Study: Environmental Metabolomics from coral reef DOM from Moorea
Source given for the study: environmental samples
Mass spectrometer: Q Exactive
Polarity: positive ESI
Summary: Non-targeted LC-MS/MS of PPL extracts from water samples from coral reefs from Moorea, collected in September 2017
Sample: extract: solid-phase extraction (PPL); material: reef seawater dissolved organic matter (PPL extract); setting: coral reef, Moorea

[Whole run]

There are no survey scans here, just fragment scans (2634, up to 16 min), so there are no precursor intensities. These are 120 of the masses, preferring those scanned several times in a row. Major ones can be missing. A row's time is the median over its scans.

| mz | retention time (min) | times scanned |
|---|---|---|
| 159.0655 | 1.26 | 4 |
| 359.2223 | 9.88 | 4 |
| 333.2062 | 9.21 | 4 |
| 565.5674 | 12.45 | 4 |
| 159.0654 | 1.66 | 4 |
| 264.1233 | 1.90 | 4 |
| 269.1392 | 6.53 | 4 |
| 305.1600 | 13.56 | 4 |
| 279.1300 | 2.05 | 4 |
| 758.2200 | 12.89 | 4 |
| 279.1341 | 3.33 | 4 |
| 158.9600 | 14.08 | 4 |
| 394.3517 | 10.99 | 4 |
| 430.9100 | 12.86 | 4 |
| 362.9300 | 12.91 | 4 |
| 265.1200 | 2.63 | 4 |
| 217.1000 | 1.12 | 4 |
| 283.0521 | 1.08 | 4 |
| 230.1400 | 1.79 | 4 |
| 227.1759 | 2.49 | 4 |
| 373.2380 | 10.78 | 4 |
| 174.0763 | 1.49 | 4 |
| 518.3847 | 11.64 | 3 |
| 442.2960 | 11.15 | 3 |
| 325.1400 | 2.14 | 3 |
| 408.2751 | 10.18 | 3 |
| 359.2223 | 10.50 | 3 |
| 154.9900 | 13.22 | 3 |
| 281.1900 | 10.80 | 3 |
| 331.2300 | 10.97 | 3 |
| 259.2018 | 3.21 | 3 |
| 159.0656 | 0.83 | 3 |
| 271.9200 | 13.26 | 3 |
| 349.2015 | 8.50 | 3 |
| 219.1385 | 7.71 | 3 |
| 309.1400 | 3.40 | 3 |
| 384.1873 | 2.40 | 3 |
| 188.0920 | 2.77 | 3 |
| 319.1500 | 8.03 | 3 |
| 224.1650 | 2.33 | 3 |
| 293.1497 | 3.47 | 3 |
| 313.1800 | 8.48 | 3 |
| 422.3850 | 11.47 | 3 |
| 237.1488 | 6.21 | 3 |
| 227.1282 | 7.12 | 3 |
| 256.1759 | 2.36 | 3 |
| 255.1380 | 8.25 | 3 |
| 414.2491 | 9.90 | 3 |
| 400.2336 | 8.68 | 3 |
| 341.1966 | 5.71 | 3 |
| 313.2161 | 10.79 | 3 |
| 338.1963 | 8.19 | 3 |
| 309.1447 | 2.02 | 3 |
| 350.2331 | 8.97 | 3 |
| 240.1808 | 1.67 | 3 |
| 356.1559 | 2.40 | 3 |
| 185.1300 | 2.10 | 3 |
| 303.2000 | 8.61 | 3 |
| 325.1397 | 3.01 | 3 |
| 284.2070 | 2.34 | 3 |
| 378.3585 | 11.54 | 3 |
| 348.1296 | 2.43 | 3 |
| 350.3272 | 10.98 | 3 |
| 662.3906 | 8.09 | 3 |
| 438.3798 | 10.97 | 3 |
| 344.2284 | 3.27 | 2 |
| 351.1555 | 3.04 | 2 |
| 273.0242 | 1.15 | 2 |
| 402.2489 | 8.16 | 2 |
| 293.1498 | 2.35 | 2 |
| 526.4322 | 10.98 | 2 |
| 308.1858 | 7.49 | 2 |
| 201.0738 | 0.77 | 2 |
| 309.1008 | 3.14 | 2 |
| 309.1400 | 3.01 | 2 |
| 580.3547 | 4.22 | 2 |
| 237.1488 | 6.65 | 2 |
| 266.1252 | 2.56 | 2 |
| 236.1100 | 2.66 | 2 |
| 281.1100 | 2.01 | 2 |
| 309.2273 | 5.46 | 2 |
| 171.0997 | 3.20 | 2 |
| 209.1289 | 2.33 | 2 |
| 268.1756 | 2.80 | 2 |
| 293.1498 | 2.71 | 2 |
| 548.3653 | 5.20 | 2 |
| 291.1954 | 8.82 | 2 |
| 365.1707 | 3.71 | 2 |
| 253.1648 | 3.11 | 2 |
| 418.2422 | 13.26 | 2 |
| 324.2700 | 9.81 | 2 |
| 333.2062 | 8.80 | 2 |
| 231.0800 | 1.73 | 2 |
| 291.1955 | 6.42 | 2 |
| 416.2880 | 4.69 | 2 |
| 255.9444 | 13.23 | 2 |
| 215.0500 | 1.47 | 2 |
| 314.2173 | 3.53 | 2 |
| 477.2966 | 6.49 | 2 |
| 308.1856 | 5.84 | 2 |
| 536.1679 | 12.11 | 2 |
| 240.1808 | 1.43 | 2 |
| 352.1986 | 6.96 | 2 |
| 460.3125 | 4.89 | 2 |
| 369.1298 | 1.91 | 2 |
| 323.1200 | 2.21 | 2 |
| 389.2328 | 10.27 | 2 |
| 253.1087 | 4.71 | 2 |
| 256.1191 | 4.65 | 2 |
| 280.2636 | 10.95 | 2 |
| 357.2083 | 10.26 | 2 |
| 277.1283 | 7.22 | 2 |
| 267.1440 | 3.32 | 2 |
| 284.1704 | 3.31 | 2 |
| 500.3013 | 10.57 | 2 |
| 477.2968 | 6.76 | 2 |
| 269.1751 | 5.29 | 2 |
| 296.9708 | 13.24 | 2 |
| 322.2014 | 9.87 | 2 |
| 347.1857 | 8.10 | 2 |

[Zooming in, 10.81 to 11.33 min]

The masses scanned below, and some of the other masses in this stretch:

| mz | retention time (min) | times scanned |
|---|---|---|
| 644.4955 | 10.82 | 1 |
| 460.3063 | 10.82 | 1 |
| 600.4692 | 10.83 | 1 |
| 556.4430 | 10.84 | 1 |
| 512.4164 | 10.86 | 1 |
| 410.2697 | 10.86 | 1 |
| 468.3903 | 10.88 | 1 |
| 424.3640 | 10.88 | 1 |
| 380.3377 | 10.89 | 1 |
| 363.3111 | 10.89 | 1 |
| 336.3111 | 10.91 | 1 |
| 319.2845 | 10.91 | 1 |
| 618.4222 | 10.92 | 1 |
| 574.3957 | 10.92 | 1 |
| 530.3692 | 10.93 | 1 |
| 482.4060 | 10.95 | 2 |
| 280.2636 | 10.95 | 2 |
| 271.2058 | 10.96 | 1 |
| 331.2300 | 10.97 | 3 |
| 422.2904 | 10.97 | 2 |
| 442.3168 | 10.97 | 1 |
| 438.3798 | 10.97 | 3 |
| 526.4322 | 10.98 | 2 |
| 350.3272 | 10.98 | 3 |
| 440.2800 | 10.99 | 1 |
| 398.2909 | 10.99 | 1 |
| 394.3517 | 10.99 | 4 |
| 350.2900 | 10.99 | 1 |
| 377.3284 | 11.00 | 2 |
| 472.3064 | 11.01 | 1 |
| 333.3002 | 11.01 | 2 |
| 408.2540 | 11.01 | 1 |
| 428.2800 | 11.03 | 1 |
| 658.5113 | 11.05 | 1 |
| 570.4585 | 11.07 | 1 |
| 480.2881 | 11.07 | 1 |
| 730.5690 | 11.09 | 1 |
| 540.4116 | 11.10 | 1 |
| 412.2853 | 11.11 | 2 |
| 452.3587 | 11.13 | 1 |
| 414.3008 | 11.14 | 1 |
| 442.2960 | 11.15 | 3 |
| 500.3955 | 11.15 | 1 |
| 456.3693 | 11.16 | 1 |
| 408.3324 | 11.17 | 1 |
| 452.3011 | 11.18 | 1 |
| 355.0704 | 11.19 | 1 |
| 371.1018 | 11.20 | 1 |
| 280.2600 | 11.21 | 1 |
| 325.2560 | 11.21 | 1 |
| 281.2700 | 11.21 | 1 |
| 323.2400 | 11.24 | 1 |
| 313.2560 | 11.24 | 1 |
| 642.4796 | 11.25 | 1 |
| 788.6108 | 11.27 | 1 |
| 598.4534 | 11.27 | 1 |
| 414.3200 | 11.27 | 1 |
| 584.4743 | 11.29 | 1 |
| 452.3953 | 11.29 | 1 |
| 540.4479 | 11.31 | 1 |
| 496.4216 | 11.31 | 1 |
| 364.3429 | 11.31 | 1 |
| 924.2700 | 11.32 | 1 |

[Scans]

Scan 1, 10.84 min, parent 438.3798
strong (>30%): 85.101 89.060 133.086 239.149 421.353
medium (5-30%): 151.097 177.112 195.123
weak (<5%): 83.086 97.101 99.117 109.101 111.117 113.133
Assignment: Fragments: 421.353 C23H49O6+, 239.149 C10H23O6+, 85.101 C6H13+. Likely formula C23H48O6 ([M+NH4]+, ion C23H52NO6+). Class: Organooxygen compounds.

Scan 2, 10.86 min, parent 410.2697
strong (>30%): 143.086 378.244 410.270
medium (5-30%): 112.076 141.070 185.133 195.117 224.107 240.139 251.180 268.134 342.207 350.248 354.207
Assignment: Fragment formulas: 378.244 C25H32NO2+, 354.207 C22H28NO3+, 251.180 C19H23+, 143.086 C11H11+, 141.070 C11H9+, 112.076 C6H10NO+. Best ion formula, uncertain: C26H36NO3+.

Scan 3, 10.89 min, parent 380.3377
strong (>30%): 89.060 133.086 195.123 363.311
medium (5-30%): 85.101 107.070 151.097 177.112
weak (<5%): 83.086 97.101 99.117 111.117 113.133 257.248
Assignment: Assigned ions: 363.311 C20H43O5+, 195.123 C8H19O5+, 85.101 C6H13+. Likely 3,6,9,12-Tetraoxatetracosan-1-ol, CCCCCCCCCCCCOCCOCCOCCOCCO or a close isomer (C20H42O5, [M+NH4]+). Class: Organooxygen compounds.

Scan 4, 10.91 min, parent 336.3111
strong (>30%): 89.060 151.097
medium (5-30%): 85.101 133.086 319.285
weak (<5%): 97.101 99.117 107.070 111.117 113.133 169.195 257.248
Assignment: Likely Triethylene Glycol Monododecyl Ether, CCCCCCCCCCCCOCCOCCOCCO or a close isomer (C18H38O4, [M+NH4]+). Class: Organooxygen compounds.

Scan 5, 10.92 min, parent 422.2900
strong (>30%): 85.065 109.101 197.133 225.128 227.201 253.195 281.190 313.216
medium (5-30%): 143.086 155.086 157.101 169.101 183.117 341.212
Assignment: Likely formula C24H36O5 ([M+NH4]+, ion C24H40NO5+).

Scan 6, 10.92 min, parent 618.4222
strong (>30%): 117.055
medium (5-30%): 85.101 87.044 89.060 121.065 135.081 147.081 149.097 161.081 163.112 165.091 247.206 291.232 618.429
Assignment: Assigned ions: 291.232 C19H31O2+, 161.081 C7H13O4+, 121.065 C8H9O+, 117.055 C5H9O3+. Tentatively CCCCCCCCCc1ccc(OCCOCCOCCOCCOCCOCCOCCOCC(=O)OC)cc1 or a related isomer (C32H56O10, [M+NH4]+). Class: Phenol ethers.
Candidates for C32H56O10 [M+NH4]+, with the chance of each:
0.35 CCCCCCCCCc1ccc(OCCOCCOCCOCCOCCOCCOCCOCC(=O)OC)cc1
0.07 CCCCCCCCCc1ccc(OCCOCCOCCOCCOCCOCCOCCOCCC(=O)O)cc1
0.58 something else

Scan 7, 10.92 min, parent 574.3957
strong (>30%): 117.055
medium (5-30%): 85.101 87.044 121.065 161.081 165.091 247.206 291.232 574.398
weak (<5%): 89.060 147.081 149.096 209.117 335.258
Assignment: Peaks explained: 291.232 C19H31O2+, 247.206 C17H27O+, 161.081 C7H13O4+, 121.065 C8H9O+, 117.055 C5H9O3+, 85.101 C6H13+. Tentatively CCCCCCCCCc1ccc(OCCOCCOCCOCCOCCOCCOCC(=O)OC)cc1 or a related isomer (C30H52O9, [M+NH4]+). Class: Phenol ethers.
Candidates for C30H52O9 [M+NH4]+, with the chance of each:
0.41 CCCCCCCCCc1ccc(OCCOCCOCCOCCOCCOCCOCC(=O)OC)cc1
0.19 CCCCCCCCCc1ccc(OCCOCCOCCOCCOCCOCCOCCC(=O)O)cc1
0.40 something else

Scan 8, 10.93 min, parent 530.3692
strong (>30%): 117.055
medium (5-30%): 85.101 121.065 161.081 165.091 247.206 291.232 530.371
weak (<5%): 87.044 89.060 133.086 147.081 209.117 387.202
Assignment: Tentatively CCCCCCCCCc1ccc(OCCOCCOCCOCCOCCOCC(=O)OC)cc1 or a related isomer (C28H48O8, [M+NH4]+).
Candidates for C28H48O8 [M+NH4]+, with the chance of each:
0.27 CCCCCCCCCc1ccc(OCCOCCOCCOCCOCCOCC(=O)OC)cc1
0.09 CCCCCCC(C)(C)c1ccc(OCCOCCOCCOCCOCCOCC(=O)OC)cc1 (in silico)
0.64 something else

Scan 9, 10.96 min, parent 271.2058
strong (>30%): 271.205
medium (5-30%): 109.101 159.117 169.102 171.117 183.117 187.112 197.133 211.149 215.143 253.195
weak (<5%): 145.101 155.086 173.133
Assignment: Fragments: 253.195 C19H25+, 215.143 C15H19O+, 197.133 C15H17+, 187.112 C13H15O+, 183.117 C14H15+, 171.117 C13H15+. Ion formula C19H27O+; adduct and structure open.

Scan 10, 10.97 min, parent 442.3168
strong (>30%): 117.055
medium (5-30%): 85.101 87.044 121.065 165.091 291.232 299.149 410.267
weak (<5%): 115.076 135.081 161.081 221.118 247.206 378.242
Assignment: Peaks explained: 299.149 C15H23O6+, 165.091 C10H13O2+, 121.065 C8H9O+, 117.055 C5H9O3+. Tentatively CCCCCCCCCc1ccc(OCCOCCOCCOCC(=O)OC)cc1 or a related isomer (C24H40O6, [M+NH4]+). Class: Phenol ethers.
Candidates for C24H40O6 [M+NH4]+, with the chance of each:
0.43 CCCCCCCCCc1ccc(OCCOCCOCCOCC(=O)OC)cc1
0.04 CCCCCCC(C)(C)c1ccc(OCCOCCOCCOCC(=O)OC)cc1 (in silico)
0.53 something else

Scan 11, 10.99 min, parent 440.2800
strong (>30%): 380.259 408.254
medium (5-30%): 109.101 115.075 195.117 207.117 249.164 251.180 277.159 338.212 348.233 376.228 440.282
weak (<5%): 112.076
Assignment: Peaks explained: 408.254 C26H34NO3+, 380.259 C25H34NO2+, 376.228 C25H30NO2+, 348.233 C24H30NO+, 249.164 C19H21+, 115.075 C6H11O2+. Ion formula C27H38NO4+; adduct and structure open.

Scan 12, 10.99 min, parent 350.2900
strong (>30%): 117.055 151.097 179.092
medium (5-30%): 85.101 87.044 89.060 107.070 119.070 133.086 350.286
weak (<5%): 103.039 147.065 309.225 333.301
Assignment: Likely formula C18H36O5 ([M+NH4]+, ion C18H40NO5+). Class: Carboxylic acids and derivatives.
Candidates for C18H36O5 [M+NH4]+, with the chance of each:
0.08 CCCCCCCCCCCOCCOCCOCC(=O)OC (in silico)
0.04 CCCCCCCCCCCOCCOCCOCCOC=O (in silico)
0.88 something else

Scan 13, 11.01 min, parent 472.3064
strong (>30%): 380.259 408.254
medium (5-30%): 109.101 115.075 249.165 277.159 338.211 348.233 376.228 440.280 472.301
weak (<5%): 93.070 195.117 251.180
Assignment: Fragments: 440.280 C27H38NO4+, 408.254 C26H34NO3+, 380.259 C25H34NO2+, 376.228 C25H30NO2+, 249.165 C19H21+, 115.075 C6H11O2+. Ion formula C28H42NO5+; adduct and structure open.

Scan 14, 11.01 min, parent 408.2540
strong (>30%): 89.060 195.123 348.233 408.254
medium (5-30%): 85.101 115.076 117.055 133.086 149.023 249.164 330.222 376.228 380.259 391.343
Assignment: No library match. No confident formula. Losses from the precursor: CH4O to 376.228, C2H4O2 to 348.233. Small ions: 133.086 C6H13O3+, 117.055 C5H9O3+, 115.076 C6H11O2+, 89.060 C4H9O2+, 85.101 C6H13+.

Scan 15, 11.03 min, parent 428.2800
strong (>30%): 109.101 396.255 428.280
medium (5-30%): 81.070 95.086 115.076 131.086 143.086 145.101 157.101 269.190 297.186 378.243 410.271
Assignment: Assigned product ions: 396.255 C25H34NO3+, 115.076 C6H11O2+, 109.101 C8H13+, 81.070 C6H9+. Ion formula C26H38NO4+; adduct and structure open.

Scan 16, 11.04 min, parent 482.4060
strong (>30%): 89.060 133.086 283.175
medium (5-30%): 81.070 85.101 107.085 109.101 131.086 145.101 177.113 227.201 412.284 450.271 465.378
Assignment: Assigned product ions: 283.175 C12H27O7+, 227.201 C14H27O2+. Likely formula C25H52O7 ([M+NH4]+, ion C25H56NO7+).
Candidates for C25H52O7 [M+NH4]+, with the chance of each:
0.13 CCCCCCCCCCCCCOCCOCCOCCOCCOCCOCCO
0.07 CCCCCCCCCCCC(C)OCCOCCOCCOCCOCCOCCO (in silico)
0.80 something else

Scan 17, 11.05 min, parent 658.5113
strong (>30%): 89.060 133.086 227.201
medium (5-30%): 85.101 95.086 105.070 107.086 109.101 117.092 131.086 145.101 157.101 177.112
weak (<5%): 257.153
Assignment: Fragments: 227.201 C14H27O2+, 177.112 C8H17O4+, 133.086 C6H13O3+, 89.060 C4H9O2+. Tentatively C13-Alcohol-10-ethoxylate, CCCCCCCCCCCCCOCCOCCOCCOCCOCCOCCOCCOCCOCCOCCO or a related isomer (C33H68O11, [M+NH4]+). Class: Organooxygen compounds.
Candidates for C33H68O11 [M+NH4]+, with the chance of each:
0.43 C13-Alcohol-10-ethoxylate, CCCCCCCCCCCCCOCCOCCOCCOCCOCCOCCOCCOCCOCCOCCO
0.05 CC(C)CCCCCCCCCCOCCOCCOCCOCCOCCOCCOCCOCCOCCOCCO
0.52 something else

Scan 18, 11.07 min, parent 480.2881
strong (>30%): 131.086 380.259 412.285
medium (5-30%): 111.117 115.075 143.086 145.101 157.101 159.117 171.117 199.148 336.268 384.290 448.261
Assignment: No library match. Tentative formulas, best first: C26H43NO5P+, score 0.36. Small ions: 159.117 C12H15+, 157.101 C12H13+, 143.086 C11H11+, 115.075 C6H11O2+, 111.117 C8H15+.

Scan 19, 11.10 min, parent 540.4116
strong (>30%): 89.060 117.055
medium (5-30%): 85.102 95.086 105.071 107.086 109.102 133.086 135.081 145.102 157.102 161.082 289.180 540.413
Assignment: Peaks explained: 133.086 C6H13O3+, 117.055 C5H9O3+, 89.060 C4H9O2+. Tentatively CCCCCCCCCCCCOCCOCCOCCOCCOCCOCCOCC(=O)OC or a related isomer (C27H54O9, [M+NH4]+). Class: Carboxylic acids and derivatives.

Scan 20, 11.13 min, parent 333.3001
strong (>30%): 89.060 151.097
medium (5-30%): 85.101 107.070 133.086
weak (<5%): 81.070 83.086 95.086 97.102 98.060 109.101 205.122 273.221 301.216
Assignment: Fragments: 151.097 C6H15O4+, 107.070 C4H11O3+, 85.101 C6H13+. Tentatively 2-[2-(2-tridecoxyethoxy)ethoxy]ethanol, CCCCCCCCCCCCCOCCOCCOCCO or a related isomer (C19H40O4, [M+H]+). Class: Organooxygen compounds.

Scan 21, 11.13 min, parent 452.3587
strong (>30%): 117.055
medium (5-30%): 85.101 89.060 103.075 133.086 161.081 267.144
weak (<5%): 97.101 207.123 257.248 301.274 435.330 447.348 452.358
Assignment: Peaks explained: 267.144 C11H23O7+, 117.055 C5H9O3+, 89.060 C4H9O2+. Tentatively CCCCCCCCCCCCOCCOCCOCCOCCOCC(=O)OC or a related isomer (C23H46O7, [M+NH4]+). Class: Carboxylic acids and derivatives.

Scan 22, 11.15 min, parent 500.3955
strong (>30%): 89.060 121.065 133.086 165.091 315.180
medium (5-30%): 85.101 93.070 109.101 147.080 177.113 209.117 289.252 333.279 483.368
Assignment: Fragment formulas: 315.180 C16H27O6+, 165.091 C10H13O2+, 121.065 C8H9O+. Best ion formula, uncertain: C28H54NO6+.

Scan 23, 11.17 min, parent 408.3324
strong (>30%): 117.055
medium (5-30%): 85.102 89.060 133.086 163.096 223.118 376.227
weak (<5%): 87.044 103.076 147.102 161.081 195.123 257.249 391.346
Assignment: Fragments: 223.118 C9H19O6+, 117.055 C5H9O3+, 85.102 C6H13+. Likely methyl 2-[2-[2-(2-dodecoxyethoxy)ethoxy]ethoxy]acetate, CCCCCCCCCCCCOCCOCCOCCOCC(=O)OC or a close isomer (C21H42O6, [M+NH4]+). Class: Carboxylic acids and derivatives.

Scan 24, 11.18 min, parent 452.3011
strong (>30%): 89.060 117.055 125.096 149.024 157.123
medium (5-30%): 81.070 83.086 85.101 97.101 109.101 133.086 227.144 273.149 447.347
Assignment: Fragment formulas: 157.123 C9H17O2+, 149.024 C8H5O3+. Likely formula C25H38O6 ([M+NH4]+, ion C25H42NO6+).

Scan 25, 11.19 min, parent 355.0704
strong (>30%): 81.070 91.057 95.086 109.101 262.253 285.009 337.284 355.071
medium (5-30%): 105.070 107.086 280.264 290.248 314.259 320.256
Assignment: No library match. No confident formula. Small ions: 109.101 C8H13+, 107.086 C8H11+, 105.070 C8H9+, 95.086 C7H11+, 81.070 C6H9+.

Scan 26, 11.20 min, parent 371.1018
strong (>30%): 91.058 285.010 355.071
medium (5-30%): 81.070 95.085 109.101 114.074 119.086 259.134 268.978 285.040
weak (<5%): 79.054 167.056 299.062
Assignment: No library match. No confident formula. Small ions: 119.086 C9H11+, 109.101 C8H13+, 95.085 C7H11+, 81.070 C6H9+.

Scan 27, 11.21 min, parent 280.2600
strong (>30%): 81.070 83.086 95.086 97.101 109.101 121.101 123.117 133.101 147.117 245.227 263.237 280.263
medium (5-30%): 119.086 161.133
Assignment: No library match. No confident formula.

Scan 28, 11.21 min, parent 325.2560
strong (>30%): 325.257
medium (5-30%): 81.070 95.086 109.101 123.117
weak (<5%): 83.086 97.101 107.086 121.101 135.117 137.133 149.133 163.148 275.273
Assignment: Assigned ions: 109.101 C8H13+, 95.086 C7H11+. Best ion formula, uncertain: C20H37OS+.

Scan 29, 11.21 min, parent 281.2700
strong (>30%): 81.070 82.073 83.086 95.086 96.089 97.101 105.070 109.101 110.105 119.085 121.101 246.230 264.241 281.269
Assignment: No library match. No confident formula. Small ions: 81.070 C6H9+.

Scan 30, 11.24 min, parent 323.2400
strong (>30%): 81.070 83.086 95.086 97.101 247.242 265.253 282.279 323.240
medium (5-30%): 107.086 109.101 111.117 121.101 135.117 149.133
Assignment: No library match. No confident formula. Small ions: 135.117 C10H15+, 97.101 C7H13+, 95.086 C7H11+, 83.086 C6H11+, 81.070 C6H9+.

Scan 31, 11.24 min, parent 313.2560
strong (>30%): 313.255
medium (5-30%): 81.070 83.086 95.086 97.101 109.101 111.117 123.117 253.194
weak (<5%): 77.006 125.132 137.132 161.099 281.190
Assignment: Best ion formula, uncertain: C19H37OS+. This scan alone may not settle the call.

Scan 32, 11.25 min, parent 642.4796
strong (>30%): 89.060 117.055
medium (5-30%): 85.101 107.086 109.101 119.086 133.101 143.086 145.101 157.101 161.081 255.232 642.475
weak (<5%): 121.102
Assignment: Assigned ions: 255.232 C16H31O2+, 117.055 C5H9O3+, 89.060 C4H9O2+, 85.101 C6H13+. Best ion formula, uncertain: C32H68NO11+.

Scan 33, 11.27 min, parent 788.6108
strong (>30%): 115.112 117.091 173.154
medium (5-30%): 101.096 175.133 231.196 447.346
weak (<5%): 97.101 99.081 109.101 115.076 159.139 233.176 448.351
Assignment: Fragment formulas: 173.154 C10H21O2+, 117.091 C6H13O2+, 115.112 C7H15O+. Likely formula C40H82O13 ([M+NH4]+, ion C40H86NO13+). Class: Organooxygen compounds.
Candidates for C40H82O13 [M+NH4]+, with the chance of each:
0.49 CCCCOCC(C)OCC(C)OCC(C)OCC(C)OCC(C)OCC(C)OCC(C)OCC(C)OCC(C)OCC(C)OCC(C)OCC(C)O
0.15 CCCCOC(C)COC(C)COC(C)COC(C)COC(C)COC(C)COC(C)COC(C)COC(C)COC(C)COC(C)COC(C)CO
0.36 something else

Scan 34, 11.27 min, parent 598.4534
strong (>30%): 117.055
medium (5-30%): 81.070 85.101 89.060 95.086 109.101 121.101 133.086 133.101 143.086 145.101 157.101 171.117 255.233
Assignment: Likely formula C30H60O10 ([M+NH4]+, ion C30H64NO10+). This scan alone may not settle the call.
Candidates for C30H60O10 [M+NH4]+, with the chance of each:
0.27 CCCCCCCCCCCCCOCCOCCOCCOCCOCCOCCOCCOCC(=O)OC
0.09 CCCCCCCCCCCCCOCCOCCOCCOCCOCCOCCOCCOCCC(=O)O
0.64 something else

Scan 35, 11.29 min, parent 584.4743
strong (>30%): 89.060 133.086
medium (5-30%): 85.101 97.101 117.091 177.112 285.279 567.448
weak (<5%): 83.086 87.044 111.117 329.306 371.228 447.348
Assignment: Fragment formulas: 567.448 C30H63O9+, 285.279 C18H37O2+, 177.112 C8H17O4+, 133.086 C6H13O3+, 89.060 C4H9O2+, 85.101 C6H13+. Tentatively CCCCCCCCCCCCCCOCCOCCOCCOCCOCCOCCOCCOCCO or a related isomer (C30H62O9, [M+NH4]+). Class: Organooxygen compounds.

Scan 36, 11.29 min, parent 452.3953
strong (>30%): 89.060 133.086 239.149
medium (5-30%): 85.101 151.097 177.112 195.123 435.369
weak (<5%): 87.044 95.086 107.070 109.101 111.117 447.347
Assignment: Likely CCCCCCCCCCCCCCOCCOCCOCCOCCOCCO or a close isomer (C24H50O6, [M+NH4]+). Class: Organooxygen compounds.

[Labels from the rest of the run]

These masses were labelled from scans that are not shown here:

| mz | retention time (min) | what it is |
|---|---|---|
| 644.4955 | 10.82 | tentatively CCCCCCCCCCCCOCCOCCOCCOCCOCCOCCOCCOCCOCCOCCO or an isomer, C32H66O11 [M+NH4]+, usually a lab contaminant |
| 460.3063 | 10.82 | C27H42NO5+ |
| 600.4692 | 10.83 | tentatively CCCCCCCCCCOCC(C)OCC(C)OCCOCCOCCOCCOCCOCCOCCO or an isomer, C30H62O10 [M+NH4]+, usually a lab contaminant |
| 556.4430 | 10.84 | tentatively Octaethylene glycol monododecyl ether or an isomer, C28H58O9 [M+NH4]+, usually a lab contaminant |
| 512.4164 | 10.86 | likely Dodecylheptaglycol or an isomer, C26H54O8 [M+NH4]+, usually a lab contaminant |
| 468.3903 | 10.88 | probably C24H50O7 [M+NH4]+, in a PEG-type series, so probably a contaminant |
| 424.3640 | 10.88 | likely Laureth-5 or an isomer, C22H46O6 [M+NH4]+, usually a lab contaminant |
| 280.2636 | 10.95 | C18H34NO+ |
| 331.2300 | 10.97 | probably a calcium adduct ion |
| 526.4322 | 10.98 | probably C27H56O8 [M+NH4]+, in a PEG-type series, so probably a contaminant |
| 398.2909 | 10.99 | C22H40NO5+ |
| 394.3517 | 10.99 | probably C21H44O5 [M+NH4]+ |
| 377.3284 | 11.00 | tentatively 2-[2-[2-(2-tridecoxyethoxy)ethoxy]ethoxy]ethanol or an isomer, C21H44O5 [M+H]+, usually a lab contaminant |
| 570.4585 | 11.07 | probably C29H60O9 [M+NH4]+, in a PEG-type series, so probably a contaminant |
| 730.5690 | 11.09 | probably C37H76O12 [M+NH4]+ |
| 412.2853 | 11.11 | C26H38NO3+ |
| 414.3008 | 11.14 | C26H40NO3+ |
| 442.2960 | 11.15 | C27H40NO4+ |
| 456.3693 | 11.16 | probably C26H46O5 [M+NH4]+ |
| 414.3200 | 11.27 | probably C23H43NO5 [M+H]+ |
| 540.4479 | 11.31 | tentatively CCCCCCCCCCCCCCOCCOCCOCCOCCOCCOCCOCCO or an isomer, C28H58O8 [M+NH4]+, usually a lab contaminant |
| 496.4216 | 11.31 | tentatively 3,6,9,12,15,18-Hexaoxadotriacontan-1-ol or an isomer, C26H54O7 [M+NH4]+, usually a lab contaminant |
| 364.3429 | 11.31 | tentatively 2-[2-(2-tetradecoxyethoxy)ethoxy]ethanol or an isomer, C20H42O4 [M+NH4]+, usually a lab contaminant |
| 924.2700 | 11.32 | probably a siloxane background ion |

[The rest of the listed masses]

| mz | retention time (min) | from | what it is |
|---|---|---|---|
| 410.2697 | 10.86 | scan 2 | tentatively C26H36NO3+ |
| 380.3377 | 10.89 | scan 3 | likely 3,6,9,12-Tetraoxatetracosan-1-ol or an isomer, C20H42O5 [M+NH4]+, usually a lab contaminant |
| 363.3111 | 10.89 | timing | probably [M+H]+ of the molecule that gives 380.3377 (likely 3,6,9,12-Tetraoxatetracosan-1-ol or an isomer), usually a lab contaminant |
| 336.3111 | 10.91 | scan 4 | likely Triethylene Glycol Monododecyl Ether or an isomer, C18H38O4 [M+NH4]+, usually a lab contaminant |
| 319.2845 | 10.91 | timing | probably [M+H]+ of the molecule that gives 336.3111 (likely Triethylene Glycol Monododecyl Ether or an isomer), usually a lab contaminant |
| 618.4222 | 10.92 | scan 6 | tentatively CCCCCCCCCc1ccc(OCCOCCOCCOCCOCCOCCOCCOCC(=O)OC)cc1 or an isomer, C32H56O10 [M+NH4]+, usually a lab contaminant |
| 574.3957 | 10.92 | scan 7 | tentatively CCCCCCCCCc1ccc(OCCOCCOCCOCCOCCOCCOCC(=O)OC)cc1 or an isomer, C30H52O9 [M+NH4]+, usually a lab contaminant |
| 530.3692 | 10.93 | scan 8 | tentatively CCCCCCCCCc1ccc(OCCOCCOCCOCCOCCOCC(=O)OC)cc1 or an isomer, C28H48O8 [M+NH4]+, usually a lab contaminant |
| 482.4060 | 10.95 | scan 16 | probably C25H52O7 [M+NH4]+, in a PEG-type series, so probably a contaminant |
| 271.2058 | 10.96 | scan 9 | C19H27O+ |
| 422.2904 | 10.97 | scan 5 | probably C24H36O5 [M+NH4]+ |
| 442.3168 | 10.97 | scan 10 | tentatively CCCCCCCCCc1ccc(OCCOCCOCCOCC(=O)OC)cc1 or an isomer, C24H40O6 [M+NH4]+, usually a lab contaminant |
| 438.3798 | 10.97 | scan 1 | probably C23H48O6 [M+NH4]+, in a PEG-type series, so probably a contaminant |
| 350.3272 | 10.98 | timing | probably [M+NH4]+ of the molecule that gives 333.3002 (tentatively 2-[2-(2-tridecoxyethoxy)ethoxy]ethanol or an isomer), usually a lab contaminant |
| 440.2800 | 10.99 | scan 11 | C27H38NO4+ |
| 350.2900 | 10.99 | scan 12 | probably C18H36O5 [M+NH4]+ |
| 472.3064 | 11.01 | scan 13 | C28H42NO5+ |
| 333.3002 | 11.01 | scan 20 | tentatively 2-[2-(2-tridecoxyethoxy)ethoxy]ethanol or an isomer, C19H40O4 [M+H]+, usually a lab contaminant |
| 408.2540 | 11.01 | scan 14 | unassigned |
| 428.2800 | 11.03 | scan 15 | C26H38NO4+ |
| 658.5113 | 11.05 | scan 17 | tentatively C13-Alcohol-10-ethoxylate or an isomer, C33H68O11 [M+NH4]+, usually a lab contaminant |
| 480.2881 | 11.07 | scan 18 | unassigned |
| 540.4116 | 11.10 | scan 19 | tentatively CCCCCCCCCCCCOCCOCCOCCOCCOCCOCCOCC(=O)OC or an isomer, C27H54O9 [M+NH4]+, usually a lab contaminant |
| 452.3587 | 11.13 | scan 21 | tentatively CCCCCCCCCCCCOCCOCCOCCOCCOCC(=O)OC or an isomer, C23H46O7 [M+NH4]+, usually a lab contaminant |
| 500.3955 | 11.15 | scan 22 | tentatively C28H54NO6+ |
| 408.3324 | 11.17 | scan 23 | likely methyl 2-[2-[2-(2-dodecoxyethoxy)ethoxy]ethoxy]acetate or an isomer, C21H42O6 [M+NH4]+, usually a lab contaminant |
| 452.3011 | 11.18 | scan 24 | probably C25H38O6 [M+NH4]+ |
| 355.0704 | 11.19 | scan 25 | unassigned |
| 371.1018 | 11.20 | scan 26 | unassigned |
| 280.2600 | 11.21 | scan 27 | unassigned |
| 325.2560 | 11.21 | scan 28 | tentatively C20H37OS+ |
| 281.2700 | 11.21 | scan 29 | unassigned |
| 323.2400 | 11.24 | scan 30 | unassigned |
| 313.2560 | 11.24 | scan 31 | tentatively C19H37OS+ |
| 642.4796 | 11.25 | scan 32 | tentatively C32H68NO11+ |
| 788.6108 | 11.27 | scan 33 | probably C40H82O13 [M+NH4]+ |
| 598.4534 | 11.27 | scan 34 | probably C30H60O10 [M+NH4]+ |
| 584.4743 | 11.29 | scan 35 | tentatively CCCCCCCCCCCCCCOCCOCCOCCOCCOCCOCCOCCOCCO or an isomer, C30H62O9 [M+NH4]+, usually a lab contaminant |
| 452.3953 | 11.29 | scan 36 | likely CCCCCCCCCCCCCCOCCOCCOCCOCCOCCO or an isomer, C24H50O6 [M+NH4]+, usually a lab contaminant |

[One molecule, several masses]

- At 10.89 min, 2 masses probably come from one molecule, likely 3,6,9,12-Tetraoxatetracosan-1-ol or an isomer (C20H42O5), usually a lab contaminant: 380.3377 [M+NH4]+ and 363.3111 [M+H]+.
- At 10.91 min, 2 masses probably come from one molecule, likely Triethylene Glycol Monododecyl Ether or an isomer (C18H38O4), usually a lab contaminant: 336.3111 [M+NH4]+ and 319.2845 [M+H]+.
- At 11.01 min, 2 masses probably come from one molecule, tentatively 2-[2-(2-tridecoxyethoxy)ethoxy]ethanol or an isomer (C19H40O4), usually a lab contaminant: 333.3002 [M+H]+ and 350.3272 [M+NH4]+.